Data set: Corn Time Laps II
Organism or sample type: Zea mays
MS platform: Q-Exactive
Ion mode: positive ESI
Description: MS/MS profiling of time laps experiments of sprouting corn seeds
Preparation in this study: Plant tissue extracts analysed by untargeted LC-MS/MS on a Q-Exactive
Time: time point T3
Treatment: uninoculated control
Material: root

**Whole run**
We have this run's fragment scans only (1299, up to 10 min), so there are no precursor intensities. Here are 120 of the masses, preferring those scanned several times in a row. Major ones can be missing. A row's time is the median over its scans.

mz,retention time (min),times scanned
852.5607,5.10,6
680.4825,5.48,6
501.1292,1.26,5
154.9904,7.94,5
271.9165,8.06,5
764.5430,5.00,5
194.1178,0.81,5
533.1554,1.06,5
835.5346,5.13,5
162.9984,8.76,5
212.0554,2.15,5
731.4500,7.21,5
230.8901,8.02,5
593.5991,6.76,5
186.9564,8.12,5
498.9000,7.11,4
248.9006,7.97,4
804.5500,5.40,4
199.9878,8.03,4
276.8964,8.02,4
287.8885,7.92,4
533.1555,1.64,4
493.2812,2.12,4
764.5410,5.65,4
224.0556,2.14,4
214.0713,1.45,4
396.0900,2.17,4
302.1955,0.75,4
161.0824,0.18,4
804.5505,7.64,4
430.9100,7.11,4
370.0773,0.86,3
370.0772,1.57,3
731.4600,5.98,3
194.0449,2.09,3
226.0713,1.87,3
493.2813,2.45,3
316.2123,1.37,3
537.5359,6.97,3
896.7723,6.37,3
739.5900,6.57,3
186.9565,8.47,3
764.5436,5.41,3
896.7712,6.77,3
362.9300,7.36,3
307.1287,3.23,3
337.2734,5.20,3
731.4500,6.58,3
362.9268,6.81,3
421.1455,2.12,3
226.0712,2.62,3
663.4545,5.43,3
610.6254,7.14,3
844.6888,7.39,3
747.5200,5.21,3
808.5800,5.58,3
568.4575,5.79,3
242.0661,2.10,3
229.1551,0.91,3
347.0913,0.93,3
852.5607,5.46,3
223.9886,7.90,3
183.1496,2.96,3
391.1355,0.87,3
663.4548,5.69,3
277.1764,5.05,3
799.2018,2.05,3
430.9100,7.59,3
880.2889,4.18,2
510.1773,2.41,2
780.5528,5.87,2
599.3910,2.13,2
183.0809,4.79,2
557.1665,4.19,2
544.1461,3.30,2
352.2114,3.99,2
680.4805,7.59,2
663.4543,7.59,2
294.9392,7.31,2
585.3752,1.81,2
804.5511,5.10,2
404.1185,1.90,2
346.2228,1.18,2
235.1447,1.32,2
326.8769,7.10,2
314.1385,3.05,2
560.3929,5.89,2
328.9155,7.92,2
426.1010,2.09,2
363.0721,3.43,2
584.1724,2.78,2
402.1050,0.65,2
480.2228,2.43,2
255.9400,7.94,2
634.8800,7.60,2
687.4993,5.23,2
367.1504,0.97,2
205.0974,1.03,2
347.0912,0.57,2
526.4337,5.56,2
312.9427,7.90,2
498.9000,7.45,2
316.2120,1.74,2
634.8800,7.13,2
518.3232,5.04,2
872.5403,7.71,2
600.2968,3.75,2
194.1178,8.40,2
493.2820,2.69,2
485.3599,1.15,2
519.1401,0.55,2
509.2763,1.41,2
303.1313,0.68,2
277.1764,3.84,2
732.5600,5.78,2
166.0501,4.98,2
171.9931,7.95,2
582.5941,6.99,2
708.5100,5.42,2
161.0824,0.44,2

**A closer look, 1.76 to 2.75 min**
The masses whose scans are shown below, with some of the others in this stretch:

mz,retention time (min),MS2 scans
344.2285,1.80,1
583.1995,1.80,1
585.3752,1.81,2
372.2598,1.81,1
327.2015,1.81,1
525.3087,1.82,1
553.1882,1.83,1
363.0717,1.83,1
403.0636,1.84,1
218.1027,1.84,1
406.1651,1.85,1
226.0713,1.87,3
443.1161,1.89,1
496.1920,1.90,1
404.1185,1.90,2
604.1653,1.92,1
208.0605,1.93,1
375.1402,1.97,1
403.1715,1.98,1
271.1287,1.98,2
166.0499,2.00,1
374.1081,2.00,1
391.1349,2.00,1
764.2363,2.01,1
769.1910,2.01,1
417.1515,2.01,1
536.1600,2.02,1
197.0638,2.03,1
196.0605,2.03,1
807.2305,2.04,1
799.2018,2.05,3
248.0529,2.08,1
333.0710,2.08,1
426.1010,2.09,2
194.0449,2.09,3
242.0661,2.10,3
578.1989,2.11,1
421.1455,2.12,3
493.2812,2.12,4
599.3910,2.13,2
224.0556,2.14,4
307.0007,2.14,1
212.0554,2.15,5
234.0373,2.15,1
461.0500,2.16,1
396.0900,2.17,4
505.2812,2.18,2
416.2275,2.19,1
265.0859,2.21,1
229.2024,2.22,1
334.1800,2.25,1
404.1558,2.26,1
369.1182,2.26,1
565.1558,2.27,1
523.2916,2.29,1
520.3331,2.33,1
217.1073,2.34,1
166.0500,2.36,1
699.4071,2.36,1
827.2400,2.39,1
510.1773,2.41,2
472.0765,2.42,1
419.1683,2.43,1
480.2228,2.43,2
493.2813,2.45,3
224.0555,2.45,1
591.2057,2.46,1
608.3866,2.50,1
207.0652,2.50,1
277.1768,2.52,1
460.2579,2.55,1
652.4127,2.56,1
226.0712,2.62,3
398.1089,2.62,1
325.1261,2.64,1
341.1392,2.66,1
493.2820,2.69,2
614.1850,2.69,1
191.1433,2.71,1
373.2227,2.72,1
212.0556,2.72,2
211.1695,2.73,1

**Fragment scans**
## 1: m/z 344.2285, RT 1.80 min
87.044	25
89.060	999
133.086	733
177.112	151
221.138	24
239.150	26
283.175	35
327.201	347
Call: heptaethylene glycol, OCCOCCOCCOCCOCCOCCOCCO; C14H30O8, [M+NH4]+. No standard was run. Confidence 0.96.
Annotated peaks: 327.201: C14H31O8+ loss of NH3; 177.112: C8H17O4+ from *CCOCCOCCOCCO; 133.086: C6H13O3+ from *CCOCCOCCO; 89.060: C4H9O2+ from *CCOCCO
Ranked candidates for C14H30O8 [M+NH4]+: heptaethylene glycol, OCCOCCOCCOCCOCCOCCOCCO: 96%; none of these: 4%

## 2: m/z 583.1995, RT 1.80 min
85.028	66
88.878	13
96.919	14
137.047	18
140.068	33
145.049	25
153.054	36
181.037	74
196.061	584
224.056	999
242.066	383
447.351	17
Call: Likely formula C22H31NO16 ([M+NH4]+, ion C22H35N2O16+). Confidence 0.99.
Annotated peaks: 242.066: C10H12NO6+; 224.056: C10H10NO5+; 196.061: C9H10NO4+; 85.028: C4H5O2+

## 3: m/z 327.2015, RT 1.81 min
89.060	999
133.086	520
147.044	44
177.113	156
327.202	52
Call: Appears at about the same time as scan 1, and together they fit one molecule, C14H30O8, as [M+NH4]+ there and [M+H]+ here. heptaethylene glycol, OCCOCCOCCOCCOCCOCCOCCO; C14H30O8, [M+H]+. No standard was run. Confidence 0.97.
Annotated peaks: 327.202: precursor; 177.113: C8H17O4+ from *CCOCCOCCOCCO; 147.044: C9H7O2+; 133.086: C6H13O3+ from *CCOCCOCCO; 89.060: C4H9O2+ from *CCOCCO
Ranked candidates for C14H30O8 [M+H]+: heptaethylene glycol, OCCOCCOCCOCCOCCOCCOCCO: 97%; none of these: 3%

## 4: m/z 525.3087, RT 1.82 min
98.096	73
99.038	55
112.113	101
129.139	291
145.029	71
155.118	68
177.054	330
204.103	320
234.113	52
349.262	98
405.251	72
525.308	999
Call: Likely formula C29H40N4O5 ([M+H]+, ion C29H41N4O5+). Confidence 0.97.
Annotated peaks: 525.308: precursor; 349.262: C24H33N2+; 234.113: C13H16NO3+; 204.103: C12H14NO2+; 177.054: C10H9O3+; 155.118: C8H15N2O+; 145.029: C9H5O2+; 129.139: C7H17N2+; 112.113: C7H14N+; 98.096: C6H12N+
Ranked candidates for C29H40N4O5 [M+H]+: COc1cc(C=CC(=O)N(CCCNCCCCNCCCN)C(=O)C=Cc2ccc(O)cc2)ccc1O: 16%; COc1cc(C=CC(=O)N2CCCCNCCCNC(c3ccc(O)cc3)CC(=O)NCCC2)ccc1O (in silico): 9%; none of these: 75%

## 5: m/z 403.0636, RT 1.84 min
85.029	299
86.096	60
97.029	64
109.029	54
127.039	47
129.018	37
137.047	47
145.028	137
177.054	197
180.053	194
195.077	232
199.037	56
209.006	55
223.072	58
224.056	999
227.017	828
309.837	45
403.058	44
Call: Likely formula C17H16O10 ([M+Na]+, ion C17H16NaO10+). This scan alone may not settle the call. Confidence 0.91.
Annotated peaks: 227.017: C7H8NaO7+; 223.072: C13H12NaO2+; 209.006: C7H6NaO6+; 199.037: C10H8NaO3+; 177.054: C10H9O3+; 145.028: C9H5O2+; 127.039: C6H7O3+; 109.029: C6H5O2+; 97.029: C5H5O2+; 85.029: C4H5O2+

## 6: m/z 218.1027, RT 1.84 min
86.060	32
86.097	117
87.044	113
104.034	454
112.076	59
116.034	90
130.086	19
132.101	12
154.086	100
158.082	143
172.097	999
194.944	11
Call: Likely formula C9H15NO5 ([M+H]+, ion C9H16NO5+). Confidence 1.00.
Annotated peaks: 172.097: C8H14NO3+ loss of CH2O2; 158.082: C7H12NO3+ loss of C2H4O2; 154.086: C8H12NO2+ loss of CH2O2 + H2O; 116.034: C4H6NO3+; 112.076: C6H10NO+; 104.034: C3H6NO3+; 87.044: C4H7O2+; 86.097: C5H12N+
Ranked candidates for C9H15NO5 [M+H]+: 2-[(2-carboxyacetyl)amino]-3-methylpentanoic acid, CCC(C)C(NC(=O)CC(=O)O)C(=O)O (in silico): 12%; 2-[(2-carboxyacetyl)amino]-4-methylpentanoic acid, CC(C)CC(NC(=O)CC(=O)O)C(=O)O (in silico): 3%; none of these: 85%

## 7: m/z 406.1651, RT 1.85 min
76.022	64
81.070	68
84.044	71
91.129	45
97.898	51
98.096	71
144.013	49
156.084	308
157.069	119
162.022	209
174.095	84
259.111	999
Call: Likely formula C16H27N3O7S ([M+H]+, ion C16H28N3O7S+). Confidence 0.92.
Annotated peaks: 259.111: C11H19N2O3S+; 174.095: C8H16NOS+; 162.022: C5H8NO3S+; 157.069: C8H13OS+; 156.084: C8H14NS+; 98.096: C6H12N+; 84.044: C4H6NO+; 81.070: C6H9+; 76.022: C2H6NS+
Ranked candidates for C16H27N3O7S [M+H]+: CCCC(CC=O)SCC(NC(=O)CCC(N)C(=O)O)C(=O)NCC(=O)O: 37%; none of these: 63%

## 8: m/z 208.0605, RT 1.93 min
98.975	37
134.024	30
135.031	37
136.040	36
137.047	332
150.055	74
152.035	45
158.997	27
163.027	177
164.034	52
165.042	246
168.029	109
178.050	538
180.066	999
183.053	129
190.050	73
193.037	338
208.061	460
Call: Composition C10H10NO4+; not identified further. Confidence 1.00.
Annotated peaks: 208.061: precursor; 193.037: C9H7NO4+•; 190.050: C10H8NO3+ loss of H2O; 183.053: C8H9NO4+•; 180.066: C9H10NO3+ loss of CO; 178.050: C9H8NO3+ loss of CH2O; 168.029: C7H6NO4+ loss of C3H4; 165.042: C8H7NO3+•; 164.034: C8H6NO3+ loss of C2H4O; 163.027: C8H5NO3+•; 152.035: C7H6NO3+ loss of C3H4O; 150.055: C8H8NO2+ loss of C2H2O2; 137.047: C7H7NO2+•

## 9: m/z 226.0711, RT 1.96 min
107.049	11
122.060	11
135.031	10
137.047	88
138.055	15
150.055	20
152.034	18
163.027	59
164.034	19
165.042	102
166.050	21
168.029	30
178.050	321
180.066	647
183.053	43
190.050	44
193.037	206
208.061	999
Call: Composition C10H12NO5+; not identified further. Confidence 1.00.
Annotated peaks: 208.061: C10H10NO4+ loss of H2O; 193.037: C9H7NO4+•; 190.050: C10H8NO3+ loss of 2 H2O; 180.066: C9H10NO3+ loss of CH2O2; 178.050: C9H8NO3+ loss of CH4O2; 165.042: C8H7NO3+•

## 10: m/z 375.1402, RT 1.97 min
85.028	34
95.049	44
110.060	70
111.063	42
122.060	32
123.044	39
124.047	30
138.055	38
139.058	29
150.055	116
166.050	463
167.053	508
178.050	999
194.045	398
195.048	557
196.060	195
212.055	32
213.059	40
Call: Likely formula C15H19NO9 ([M+NH4]+, ion C15H23N2O9+). Confidence 0.96.
Annotated peaks: 196.060: C9H10NO4+; 194.045: C9H8NO4+; 178.050: C9H8NO3+; 166.050: C8H8NO3+; 150.055: C8H8NO2+; 110.060: C6H8NO+; 95.049: C6H7O+
Ranked candidates for C15H19NO9 [M+NH4]+: HMBOA + O-Hex, COc1ccc2c(c1)OC(OC1OC(CO)C(O)C(O)C1O)C(=O)N2: 40%; COc1ccc2c(c1)OC(C1OC(CO)C(O)C(O)C1O)C(=O)N2O: 3%; none of these: 57%

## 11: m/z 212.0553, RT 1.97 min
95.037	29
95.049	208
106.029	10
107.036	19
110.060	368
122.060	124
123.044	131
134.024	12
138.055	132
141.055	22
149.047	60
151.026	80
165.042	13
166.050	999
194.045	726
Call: Composition C9H10NO5+; not identified further. Confidence 1.00. Likely class: Benzoxazines.
Annotated peaks: 194.045: C9H8NO4+ loss of H2O; 166.050: C8H8NO3+ loss of CH2O2; 138.055: C7H8NO2+ loss of C2H2O3; 123.044: C7H7O2+ loss of C2H3NO3; 122.060: C7H8NO+ loss of C2H2O4; 110.060: C6H8NO+; 95.049: C6H7O+

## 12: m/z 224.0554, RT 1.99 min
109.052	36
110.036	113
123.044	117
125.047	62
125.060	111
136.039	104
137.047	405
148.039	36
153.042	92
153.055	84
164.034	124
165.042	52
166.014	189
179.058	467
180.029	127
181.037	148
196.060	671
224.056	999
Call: Composition C10H10NO5+; not identified further. Confidence 1.00.
Annotated peaks: 224.056: precursor; 196.060: C9H10NO4+ loss of CO; 181.037: C8H7NO4+•; 180.029: C8H6NO4+ loss of C2H4O; 179.058: C9H9NO3+•; 166.014: C7H4NO4+ loss of C3H6O; 164.034: C8H6NO3+ loss of C2H4O2; 153.055: C8H9O3+ loss of C2HNO2; 153.042: C7H7NO3+•; 148.039: C8H6NO2+ loss of C2H4O3; 137.047: C7H7NO2+•; 136.039: C7H6NO2+ loss of C3H4O3; 125.060: C7H9O2+ loss of C3HNO3; 123.044: C7H7O2+; 110.036: C6H6O2+•

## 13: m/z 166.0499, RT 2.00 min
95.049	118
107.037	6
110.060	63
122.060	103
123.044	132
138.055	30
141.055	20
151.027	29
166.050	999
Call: [M+H]+ of C8H7NO3. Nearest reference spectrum Coixol, c1cc(OC)cc2oc(=O)[nH]c12; the fit is partial, so an isomer is as likely.
Annotated peaks: 166.050: precursor; 151.027: C7H5NO3+•; 138.055: C7H8NO2+ loss of CO; 123.044: C7H7O2+ loss of HNCO; 122.060: C7H8NO+ loss of CO2; 110.060: C6H8NO+ loss of C2O2; 95.049: C6H7O+ loss of C2HNO2

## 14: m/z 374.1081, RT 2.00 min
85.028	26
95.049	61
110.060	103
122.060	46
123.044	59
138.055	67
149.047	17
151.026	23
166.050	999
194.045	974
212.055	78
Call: Level 3: C15H19NO10 | [M+H]+ | DIMBOA + O-Hex or isomer | COc1ccc2c(c1)OC(OC1OC(CO)C(O)C(O)C1O)C(=O)N2O.
Annotated peaks: 212.055: C9H10NO5+; 194.045: C9H8NO4+; 166.050: C8H8NO3+; 138.055: C7H8NO2+; 122.060: C7H8NO+; 110.060: C6H8NO+; 95.049: C6H7O+; 85.028: C4H5O2+

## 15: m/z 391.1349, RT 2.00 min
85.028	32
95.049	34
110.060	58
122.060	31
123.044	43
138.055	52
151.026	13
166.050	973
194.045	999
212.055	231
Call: Appears at about the same time as scan 14, and the two masses fit one molecule, C15H19NO10, as [M+H]+ there and [M+NH4]+ here. Likely DIMBOA + O-Hex, COc1ccc2c(c1)OC(OC1OC(CO)C(O)C(O)C1O)C(=O)N2O or a close isomer (C15H19NO10, [M+NH4]+). Confidence 0.90. Likely class: Organooxygen compounds.
Annotated peaks: 212.055: C9H10NO5+; 194.045: C9H8NO4+; 166.050: C8H8NO3+; 138.055: C7H8NO2+; 123.044: C7H7O2+; 110.060: C6H8NO+

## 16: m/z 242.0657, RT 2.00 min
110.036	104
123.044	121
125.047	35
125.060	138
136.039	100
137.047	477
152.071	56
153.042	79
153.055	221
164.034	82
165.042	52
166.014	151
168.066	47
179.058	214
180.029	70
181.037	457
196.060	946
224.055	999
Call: Composition C10H12NO6+; not identified further. Confidence 1.00.
Annotated peaks: 224.055: C10H10NO5+ loss of H2O; 196.060: C9H10NO4+ loss of CH2O2; 181.037: C8H7NO4+•; 180.029: C8H6NO4+ loss of C2H6O2; 179.058: C9H9NO3+•; 168.066: C8H10NO3+ loss of C2H2O3; 166.014: C7H4NO4+ loss of C3H8O2; 164.034: C8H6NO3+ loss of C2H6O3; 153.055: C8H9O3+ loss of C2H3NO3; 152.071: C8H10NO2+ loss of C2H2O4; 137.047: C7H7NO2+•; 136.039: C7H6NO2+; 125.060: C7H9O2+; 123.044: C7H7O2+; 110.036: C6H6O2+•

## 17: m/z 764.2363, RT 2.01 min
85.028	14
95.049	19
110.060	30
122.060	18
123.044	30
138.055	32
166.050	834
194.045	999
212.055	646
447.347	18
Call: Comes out with scan 15, and together they fit one molecule, C15H19NO10, as [M+NH4]+ there and [2M+NH4]+ here. Tentatively DIMBOA + O-Hex, COc1ccc2c(c1)OC(OC1OC(CO)C(O)C(O)C1O)C(=O)N2O or a related isomer (C15H19NO10, [2M+NH4]+). This ion alone may not settle the call. Confidence 0.53.
Annotated peaks: 212.055: C9H10NO5+; 194.045: C9H8NO4+; 166.050: C8H8NO3+

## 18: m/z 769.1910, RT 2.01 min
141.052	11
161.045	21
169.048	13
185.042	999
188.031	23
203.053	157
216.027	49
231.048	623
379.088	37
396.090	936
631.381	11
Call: Elutes with scan 15, and together they fit one molecule, C15H19NO10, as [M+NH4]+ there and [2M+Na]+ here. So this ion is probably C30H38N2NaO20+.
Annotated peaks: 396.090: C15H19NNaO10+; 231.048: C7H12NaO7+; 216.027: C9H7NNaO4+; 203.053: C6H12NaO6+; 185.042: C6H10NaO5+

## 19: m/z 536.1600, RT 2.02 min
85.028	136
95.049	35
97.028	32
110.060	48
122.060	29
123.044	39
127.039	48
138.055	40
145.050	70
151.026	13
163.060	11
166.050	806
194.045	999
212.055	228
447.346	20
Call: Composition C21H30NO15+; not identified further. Confidence 1.00.
Annotated peaks: 212.055: C9H10NO5+; 194.045: C9H8NO4+; 166.050: C8H8NO3+; 145.050: C6H9O4+; 127.039: C6H7O3+; 110.060: C6H8NO+; 85.028: C4H5O2+

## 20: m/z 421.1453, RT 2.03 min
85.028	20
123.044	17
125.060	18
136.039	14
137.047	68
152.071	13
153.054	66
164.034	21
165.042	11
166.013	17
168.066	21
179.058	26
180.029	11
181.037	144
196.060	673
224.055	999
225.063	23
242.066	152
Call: Likely COc1ccc2c(c1OC)OC(OC1OC(CO)C(O)C(O)C1O)C(=O)N2O or a close isomer (C16H21NO11, [M+NH4]+). Confidence 0.72.
Annotated peaks: 242.066: C10H12NO6+; 224.055: C10H10NO5+; 196.060: C9H10NO4+; 181.037: C8H7NO4+•; 153.054: C8H9O3+

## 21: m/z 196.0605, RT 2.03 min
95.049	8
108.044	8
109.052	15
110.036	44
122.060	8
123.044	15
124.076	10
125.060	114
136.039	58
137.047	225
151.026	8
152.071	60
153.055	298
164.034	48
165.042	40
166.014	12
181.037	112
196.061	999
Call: Composition C9H10NO4+; not identified further. Confidence 1.00.
Annotated peaks: 196.061: precursor; 181.037: C8H7NO4+•; 166.014: C7H4NO4+ loss of C2H6; 165.042: C8H7NO3+•; 164.034: C8H6NO3+ loss of CH4O; 153.055: C8H9O3+ loss of HNCO; 152.071: C8H10NO2+ loss of CO2; 137.047: C7H7NO2+•; 136.039: C7H6NO2+ loss of C2H4O2; 125.060: C7H9O2+ loss of C2HNO2; 123.044: C7H7O2+ loss of C2H3NO2; 110.036: C6H6O2+•

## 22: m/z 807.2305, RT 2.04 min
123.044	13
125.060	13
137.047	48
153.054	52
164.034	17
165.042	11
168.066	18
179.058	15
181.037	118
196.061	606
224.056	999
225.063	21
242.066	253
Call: Elutes with scan 20, and together they fit one molecule, C16H21NO11, as [M+NH4]+ there and [2M+H]+ here. The ion is then C32H43N2O22+.
Annotated peaks: 242.066: C10H12NO6+; 224.056: C10H10NO5+; 196.061: C9H10NO4+; 181.037: C8H7NO4+•; 153.054: C8H9O3+

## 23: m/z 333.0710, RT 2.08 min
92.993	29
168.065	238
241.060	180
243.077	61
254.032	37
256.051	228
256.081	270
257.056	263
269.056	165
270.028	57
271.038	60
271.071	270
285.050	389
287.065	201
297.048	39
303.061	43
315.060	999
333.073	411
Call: Likely formula C15H12N2O7 ([M+H]+, ion C15H13N2O7+). Confidence 0.88.
Annotated peaks: 333.073: precursor; 315.060: C15H11N2O6+ loss of H2O; 303.061: C14H11N2O6+ loss of CH2O; 287.065: C14H11N2O5+ loss of CH2O2; 285.050: C14H9N2O5+ loss of CH4O2; 271.071: C14H11N2O4+ loss of CH2O3; 269.056: C14H9N2O4+ loss of CH2O2 + H2O; 257.056: C13H9N2O4+ loss of C2H4O3; 243.077: C13H11N2O3+ loss of C2H2O4; 241.060: C13H9N2O3+ loss of C2H4O4

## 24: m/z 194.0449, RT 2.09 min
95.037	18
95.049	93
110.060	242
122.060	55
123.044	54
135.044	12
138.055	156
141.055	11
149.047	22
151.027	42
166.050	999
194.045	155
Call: Composition C9H8NO4+; not identified further. Confidence 1.00.
Annotated peaks: 194.045: precursor; 166.050: C8H8NO3+ loss of CO; 138.055: C7H8NO2+ loss of C2O2; 123.044: C7H7O2+ loss of C2HNO2; 122.060: C7H8NO+ loss of C2O3; 110.060: C6H8NO+ loss of C3O3; 95.049: C6H7O+ loss of C3HNO3

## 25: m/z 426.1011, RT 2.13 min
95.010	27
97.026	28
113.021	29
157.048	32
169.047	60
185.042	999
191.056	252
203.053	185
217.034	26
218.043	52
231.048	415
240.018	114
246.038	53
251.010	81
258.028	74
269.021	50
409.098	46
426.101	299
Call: Elutes with scan 20, and the two masses fit one molecule, C16H21NO11, as [M+NH4]+ there and [M+Na]+ here. So this ion is probably C16H21NNaO11+.
Annotated peaks: 426.101: precursor; 246.038: C10H9NNaO5+; 231.048: C7H12NaO7+; 218.043: C9H9NNaO4+; 203.053: C6H12NaO6+; 191.056: C7H11O6+; 185.042: C6H10NaO5+; 169.047: C6H10NaO4+
Ranked candidates for C16H21NO11 [M+Na]+: COc1ccc2c(c1OC)OC(OC1OC(CO)C(O)C(O)C1O)C(=O)N2O: 46%; COc1ccc2c(c1)OC(O)(C1(O)C(O)OC(CO)C(O)C1O)C(=O)N2OC: 5%; COc1cc2c(cc1OC)N(O)C(=O)C(OC1OC(CO)C(O)C(O)C1O)O2 (in silico): 4%; COc1c(CO)ccc2c1OC(OC1OC(CO)C(O)C(O)C1O)C(=O)N2O: 4%; none of these: 41%

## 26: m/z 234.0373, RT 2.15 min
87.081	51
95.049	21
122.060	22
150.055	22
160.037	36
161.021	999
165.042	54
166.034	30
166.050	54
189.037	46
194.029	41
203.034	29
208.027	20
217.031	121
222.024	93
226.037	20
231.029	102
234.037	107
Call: [M+Na]+ of C9H9NO5, probably DIMBOA, COc1ccc2c(c1)OC(O)C(=O)N2O. This ion alone may not settle the call. Confidence 0.75.
Annotated peaks: 234.037: precursor; 166.050: C8H8NO3+ loss of CHNaO2; 161.021: C7H6NaO3+ loss of C2H3NO2

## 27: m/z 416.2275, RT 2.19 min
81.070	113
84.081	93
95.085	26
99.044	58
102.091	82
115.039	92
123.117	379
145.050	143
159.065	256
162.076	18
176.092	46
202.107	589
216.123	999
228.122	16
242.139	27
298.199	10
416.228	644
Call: Likely formula C20H33NO8 ([M+H]+, ion C20H34NO8+). Confidence 0.95.
Annotated peaks: 416.228: precursor; 216.123: C10H18NO4+; 202.107: C9H16NO4+; 176.092: C7H14NO4+; 159.065: C7H11O4+; 145.050: C6H9O4+; 123.117: C9H15+; 115.039: C5H7O3+; 102.091: C5H12NO+; 99.044: C5H7O2+; 84.081: C5H10N+; 81.070: C6H9+

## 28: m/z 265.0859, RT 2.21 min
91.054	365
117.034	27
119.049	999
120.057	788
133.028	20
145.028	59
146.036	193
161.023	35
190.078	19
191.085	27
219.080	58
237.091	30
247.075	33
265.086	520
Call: Composition C17H13O3+; not identified further. Confidence 0.98.
Annotated peaks: 265.086: precursor; 219.080: C16H11O+ loss of CH2O2; 146.036: C9H6O2+•; 145.028: C9H5O2+; 120.057: C8H8O+•; 119.049: C8H7O+; 91.054: C7H7+

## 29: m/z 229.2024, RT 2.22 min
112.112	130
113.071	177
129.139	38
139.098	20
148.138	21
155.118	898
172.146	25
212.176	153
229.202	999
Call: Composition C11H25N4O+; not identified further. Confidence 0.99.
Annotated peaks: 229.202: precursor; 212.176: C11H22N3O+ loss of NH3; 155.118: C8H15N2O+ loss of C3H10N2; 129.139: C7H17N2+; 113.071: C5H9N2O+; 112.112: C7H14N+

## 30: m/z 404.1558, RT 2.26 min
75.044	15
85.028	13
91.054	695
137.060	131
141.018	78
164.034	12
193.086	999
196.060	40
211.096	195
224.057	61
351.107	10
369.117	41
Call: Likely formula C17H22O10 ([M+NH4]+, ion C17H26NO10+). Confidence 1.00.
Annotated peaks: 369.117: C17H21O9+ loss of H2O + NH3; 211.096: C11H15O4+; 196.060: C9H10NO4+; 193.086: C11H13O3+; 141.018: C6H5O4+; 137.060: C8H9O2+; 91.054: C7H7+
Ranked candidates for C17H22O10 [M+NH4]+: O=C(Cc1ccccc1)OCC(CO)OC1OC(C(=O)O)C(O)C(O)C1O (in silico): 7%; O=C(Cc1ccccc1)OCC(O)COC1OC(C(=O)O)C(O)C(O)C1O (in silico): 4%; none of these: 89%

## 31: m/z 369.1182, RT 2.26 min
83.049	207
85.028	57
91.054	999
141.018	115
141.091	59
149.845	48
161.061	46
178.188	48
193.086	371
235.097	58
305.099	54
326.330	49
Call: Appears at about the same time as scan 30, and together they fit one molecule, C17H22O10, as [M+NH4]+ there and [M+H-H2O]+ here. The ion is then C17H21O9+.
Annotated peaks: 235.097: C13H15O4+; 193.086: C11H13O3+; 141.091: C8H13O2+; 141.018: C6H5O4+; 91.054: C7H7+; 85.028: C4H5O2+; 83.049: C5H7O+

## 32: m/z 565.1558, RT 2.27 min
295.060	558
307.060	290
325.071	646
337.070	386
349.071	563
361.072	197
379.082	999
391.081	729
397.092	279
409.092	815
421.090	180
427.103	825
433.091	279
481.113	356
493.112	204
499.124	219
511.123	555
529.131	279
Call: Neutral formula C26H28O14 ([M+H]+); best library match Isoschaftoside, SMILES O=c1cc(-c2ccc(O)cc2)oc2c(C3OC(CO)C(O)C(O)C3O)c(O)c(C3OCC(O)C(O)C3O)c(O)c12. Ambiguous: Schaftoside (O=c1cc(-c2ccc(O)cc2)oc2c(C3OCC(O)C(O)C3O)c(O)c(C3OC(CO)C(O)C(O)C3O)c(O)c12) fits too.
Annotated peaks: 511.123: C26H23O11+ loss of 3 H2O; 499.124: C25H23O11+; 493.112: C26H21O10+; 481.113: C25H21O10+; 433.091: C24H17O8+; 427.103: C22H19O9+; 421.090: C23H17O8+; 397.092: C21H17O8+; 337.070: C19H13O6+; 325.071: C18H13O6+; 307.060: C18H11O5+; 295.060: C17H11O5+

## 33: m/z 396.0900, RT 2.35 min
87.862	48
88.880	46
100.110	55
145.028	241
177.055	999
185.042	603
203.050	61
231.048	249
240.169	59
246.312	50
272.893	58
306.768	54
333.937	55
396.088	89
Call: Likely DIMBOA + O-Hex, COc1ccc2c(c1)OC(OC1OC(CO)C(O)C(O)C1O)C(=O)N2O or a close isomer (C15H19NO10, [M+Na]+). This scan alone may not settle the call. Confidence 0.77.
Annotated peaks: 396.088: precursor; 231.048: C7H12NaO7+; 185.042: C6H10NaO5+; 177.055: C10H9O3+; 145.028: C9H5O2+

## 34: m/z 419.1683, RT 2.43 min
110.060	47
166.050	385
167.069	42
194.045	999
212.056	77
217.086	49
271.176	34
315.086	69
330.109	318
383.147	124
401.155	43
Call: Best ion formula, uncertain: C22H27O8+. The call may need more than this one scan. Much of the strong signal is not assigned to this ion.

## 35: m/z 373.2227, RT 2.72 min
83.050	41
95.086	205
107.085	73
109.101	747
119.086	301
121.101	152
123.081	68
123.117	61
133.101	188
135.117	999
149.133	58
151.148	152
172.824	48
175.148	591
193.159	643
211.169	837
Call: Likely formula C19H32O7 ([M+H]+, ion C19H33O7+). Confidence 0.96.
Annotated peaks: 211.169: C13H23O2+; 193.159: C13H21O+; 175.148: C13H19+; 151.148: C11H19+; 149.133: C11H17+; 135.117: C10H15+; 133.101: C10H13+; 123.117: C9H15+; 123.081: C8H11O+; 121.101: C9H13+; 119.086: C9H11+; 109.101: C8H13+; 107.085: C8H11+; 95.086: C7H11+; 83.050: C5H7O+
Ranked candidates for C19H32O7 [M+H]+: CC1=CC(=O)CC(C)(C)C1CCC(C)OC1OC(CO)C(O)C(O)C1O: 12%; none of these: 88%

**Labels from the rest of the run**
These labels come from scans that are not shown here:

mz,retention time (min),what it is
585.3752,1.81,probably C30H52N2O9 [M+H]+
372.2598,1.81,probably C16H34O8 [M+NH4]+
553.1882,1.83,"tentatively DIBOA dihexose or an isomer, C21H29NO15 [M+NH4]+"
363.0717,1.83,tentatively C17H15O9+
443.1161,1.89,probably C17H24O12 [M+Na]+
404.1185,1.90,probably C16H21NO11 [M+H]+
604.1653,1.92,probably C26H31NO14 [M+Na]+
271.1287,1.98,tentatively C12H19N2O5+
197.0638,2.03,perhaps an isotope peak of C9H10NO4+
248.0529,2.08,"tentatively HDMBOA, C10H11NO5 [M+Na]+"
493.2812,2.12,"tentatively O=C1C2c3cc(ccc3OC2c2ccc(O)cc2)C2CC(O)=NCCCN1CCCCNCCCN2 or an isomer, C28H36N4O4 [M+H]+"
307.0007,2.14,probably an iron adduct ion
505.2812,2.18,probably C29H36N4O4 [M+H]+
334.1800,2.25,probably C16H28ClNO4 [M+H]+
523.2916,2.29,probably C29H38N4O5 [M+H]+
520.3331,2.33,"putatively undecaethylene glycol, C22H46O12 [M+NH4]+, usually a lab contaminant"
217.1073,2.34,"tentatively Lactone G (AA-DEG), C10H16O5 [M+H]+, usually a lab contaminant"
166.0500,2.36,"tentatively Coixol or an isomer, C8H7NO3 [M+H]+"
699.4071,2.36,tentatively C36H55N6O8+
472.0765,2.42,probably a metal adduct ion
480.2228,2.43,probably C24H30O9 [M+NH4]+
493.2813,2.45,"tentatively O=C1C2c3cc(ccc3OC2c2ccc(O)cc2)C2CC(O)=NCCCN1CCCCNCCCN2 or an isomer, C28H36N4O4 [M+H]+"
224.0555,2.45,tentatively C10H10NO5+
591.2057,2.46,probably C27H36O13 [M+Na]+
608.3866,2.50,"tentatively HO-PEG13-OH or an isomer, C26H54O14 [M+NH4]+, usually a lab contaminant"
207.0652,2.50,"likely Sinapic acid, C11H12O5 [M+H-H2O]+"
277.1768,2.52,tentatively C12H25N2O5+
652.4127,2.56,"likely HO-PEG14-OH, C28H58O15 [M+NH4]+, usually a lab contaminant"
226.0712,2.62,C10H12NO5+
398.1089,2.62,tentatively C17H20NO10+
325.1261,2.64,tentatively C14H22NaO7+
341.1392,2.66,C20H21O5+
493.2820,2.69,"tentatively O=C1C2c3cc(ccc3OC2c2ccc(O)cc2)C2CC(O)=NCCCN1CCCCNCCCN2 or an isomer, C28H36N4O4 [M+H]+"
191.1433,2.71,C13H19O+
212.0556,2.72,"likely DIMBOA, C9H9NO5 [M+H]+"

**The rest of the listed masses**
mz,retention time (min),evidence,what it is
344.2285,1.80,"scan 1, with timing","probably [M+NH4]+ of the molecule that gives 327.2015 (heptaethylene glycol), usually a lab contaminant"
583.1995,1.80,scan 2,probably C22H31NO16 [M+NH4]+
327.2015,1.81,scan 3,"heptaethylene glycol, C14H30O8 [M+H]+, usually a lab contaminant"
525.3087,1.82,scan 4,probably C29H40N4O5 [M+H]+
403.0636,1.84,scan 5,probably C17H16O10 [M+Na]+
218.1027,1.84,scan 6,probably C9H15NO5 [M+H]+
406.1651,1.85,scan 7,probably C16H27N3O7S [M+H]+
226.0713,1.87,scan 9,C10H12NO5+
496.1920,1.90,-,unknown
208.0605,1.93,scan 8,C10H10NO4+
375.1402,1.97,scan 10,probably C15H19NO9 [M+NH4]+
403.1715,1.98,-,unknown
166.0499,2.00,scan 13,"tentatively Coixol or an isomer, C8H7NO3 [M+H]+"
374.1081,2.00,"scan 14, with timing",probably [M+H]+ of the molecule that gives 391.1349 (likely DIMBOA + O-Hex or an isomer)
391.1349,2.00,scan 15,"likely DIMBOA + O-Hex or an isomer, C15H19NO10 [M+NH4]+"
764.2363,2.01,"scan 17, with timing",probably [2M+NH4]+ of the molecule that gives 391.1349 (likely DIMBOA + O-Hex or an isomer)
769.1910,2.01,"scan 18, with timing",probably [2M+Na]+ of the molecule that gives 391.1349 (likely DIMBOA + O-Hex or an isomer)
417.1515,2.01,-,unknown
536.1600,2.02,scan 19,C21H30NO15+
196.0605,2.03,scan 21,C9H10NO4+
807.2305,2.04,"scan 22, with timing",probably [2M+H]+ of the molecule that gives 421.1455 (C16H21NO11)
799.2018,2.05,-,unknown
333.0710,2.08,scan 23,probably C15H12N2O7 [M+H]+
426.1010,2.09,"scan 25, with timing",probably [M+Na]+ of the molecule that gives 421.1455 (C16H21NO11)
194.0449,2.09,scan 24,C9H8NO4+
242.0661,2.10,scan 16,C10H12NO6+
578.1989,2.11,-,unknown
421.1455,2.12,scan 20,"likely COc1ccc2c(c1OC)OC(OC1OC(CO)C(O)C(O)C1O)C(=O)N2O or an isomer, C16H21NO11 [M+NH4]+"
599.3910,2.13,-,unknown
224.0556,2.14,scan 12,C10H10NO5+
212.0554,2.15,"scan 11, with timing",probably [M+H]+ of the molecule that gives 234.0373 (likely DIMBOA)
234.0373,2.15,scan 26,"likely DIMBOA, C9H9NO5 [M+Na]+"
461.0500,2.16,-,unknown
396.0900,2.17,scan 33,"likely DIMBOA + O-Hex or an isomer, C15H19NO10 [M+Na]+"
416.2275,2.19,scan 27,probably C20H33NO8 [M+H]+
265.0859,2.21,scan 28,C17H13O3+
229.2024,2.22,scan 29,C11H25N4O+
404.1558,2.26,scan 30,probably C17H22O10 [M+NH4]+
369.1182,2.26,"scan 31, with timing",probably [M+H-H2O]+ of the molecule that gives 404.1558 (C17H22O10)
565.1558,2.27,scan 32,"putatively Isoschaftoside or an isomer, C26H28O14 [M+H]+"
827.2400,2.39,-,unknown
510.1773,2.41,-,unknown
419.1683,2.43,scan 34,tentatively C22H27O8+ (the spectrum may be mixed)
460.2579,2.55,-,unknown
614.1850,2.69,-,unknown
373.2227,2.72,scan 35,probably C19H32O7 [M+H]+
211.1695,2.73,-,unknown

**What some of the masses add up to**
- At 1.81 min, 2 masses probably come from one molecule, heptaethylene glycol (C14H30O8), usually a lab contaminant: 327.2015 [M+H]+ and 344.2285 [M+NH4]+.
- At 2.00 min, 4 masses probably come from one molecule, likely DIMBOA + O-Hex or an isomer (C15H19NO10): 391.1349 [M+NH4]+, 374.1081 [M+H]+, 769.1910 [2M+Na]+ and 764.2363 [2M+NH4]+.
- At 2.12 min, 3 masses probably come from one molecule, likely COc1ccc2c(c1OC)OC(OC1OC(CO)C(O)C(O)C1O)C(=O)N2O or an isomer (C16H21NO11): 421.1455 [M+NH4]+, 426.1010 [M+Na]+ and 807.2305 [2M+H]+.
- At 2.15 min, 2 masses probably come from one molecule, likely DIMBOA (C9H9NO5): 234.0373 [M+Na]+ and 212.0554 [M+H]+.
- At 2.26 min, 2 masses probably come from one molecule, C17H22O10: 404.1558 [M+NH4]+ and 369.1182 [M+H-H2O]+.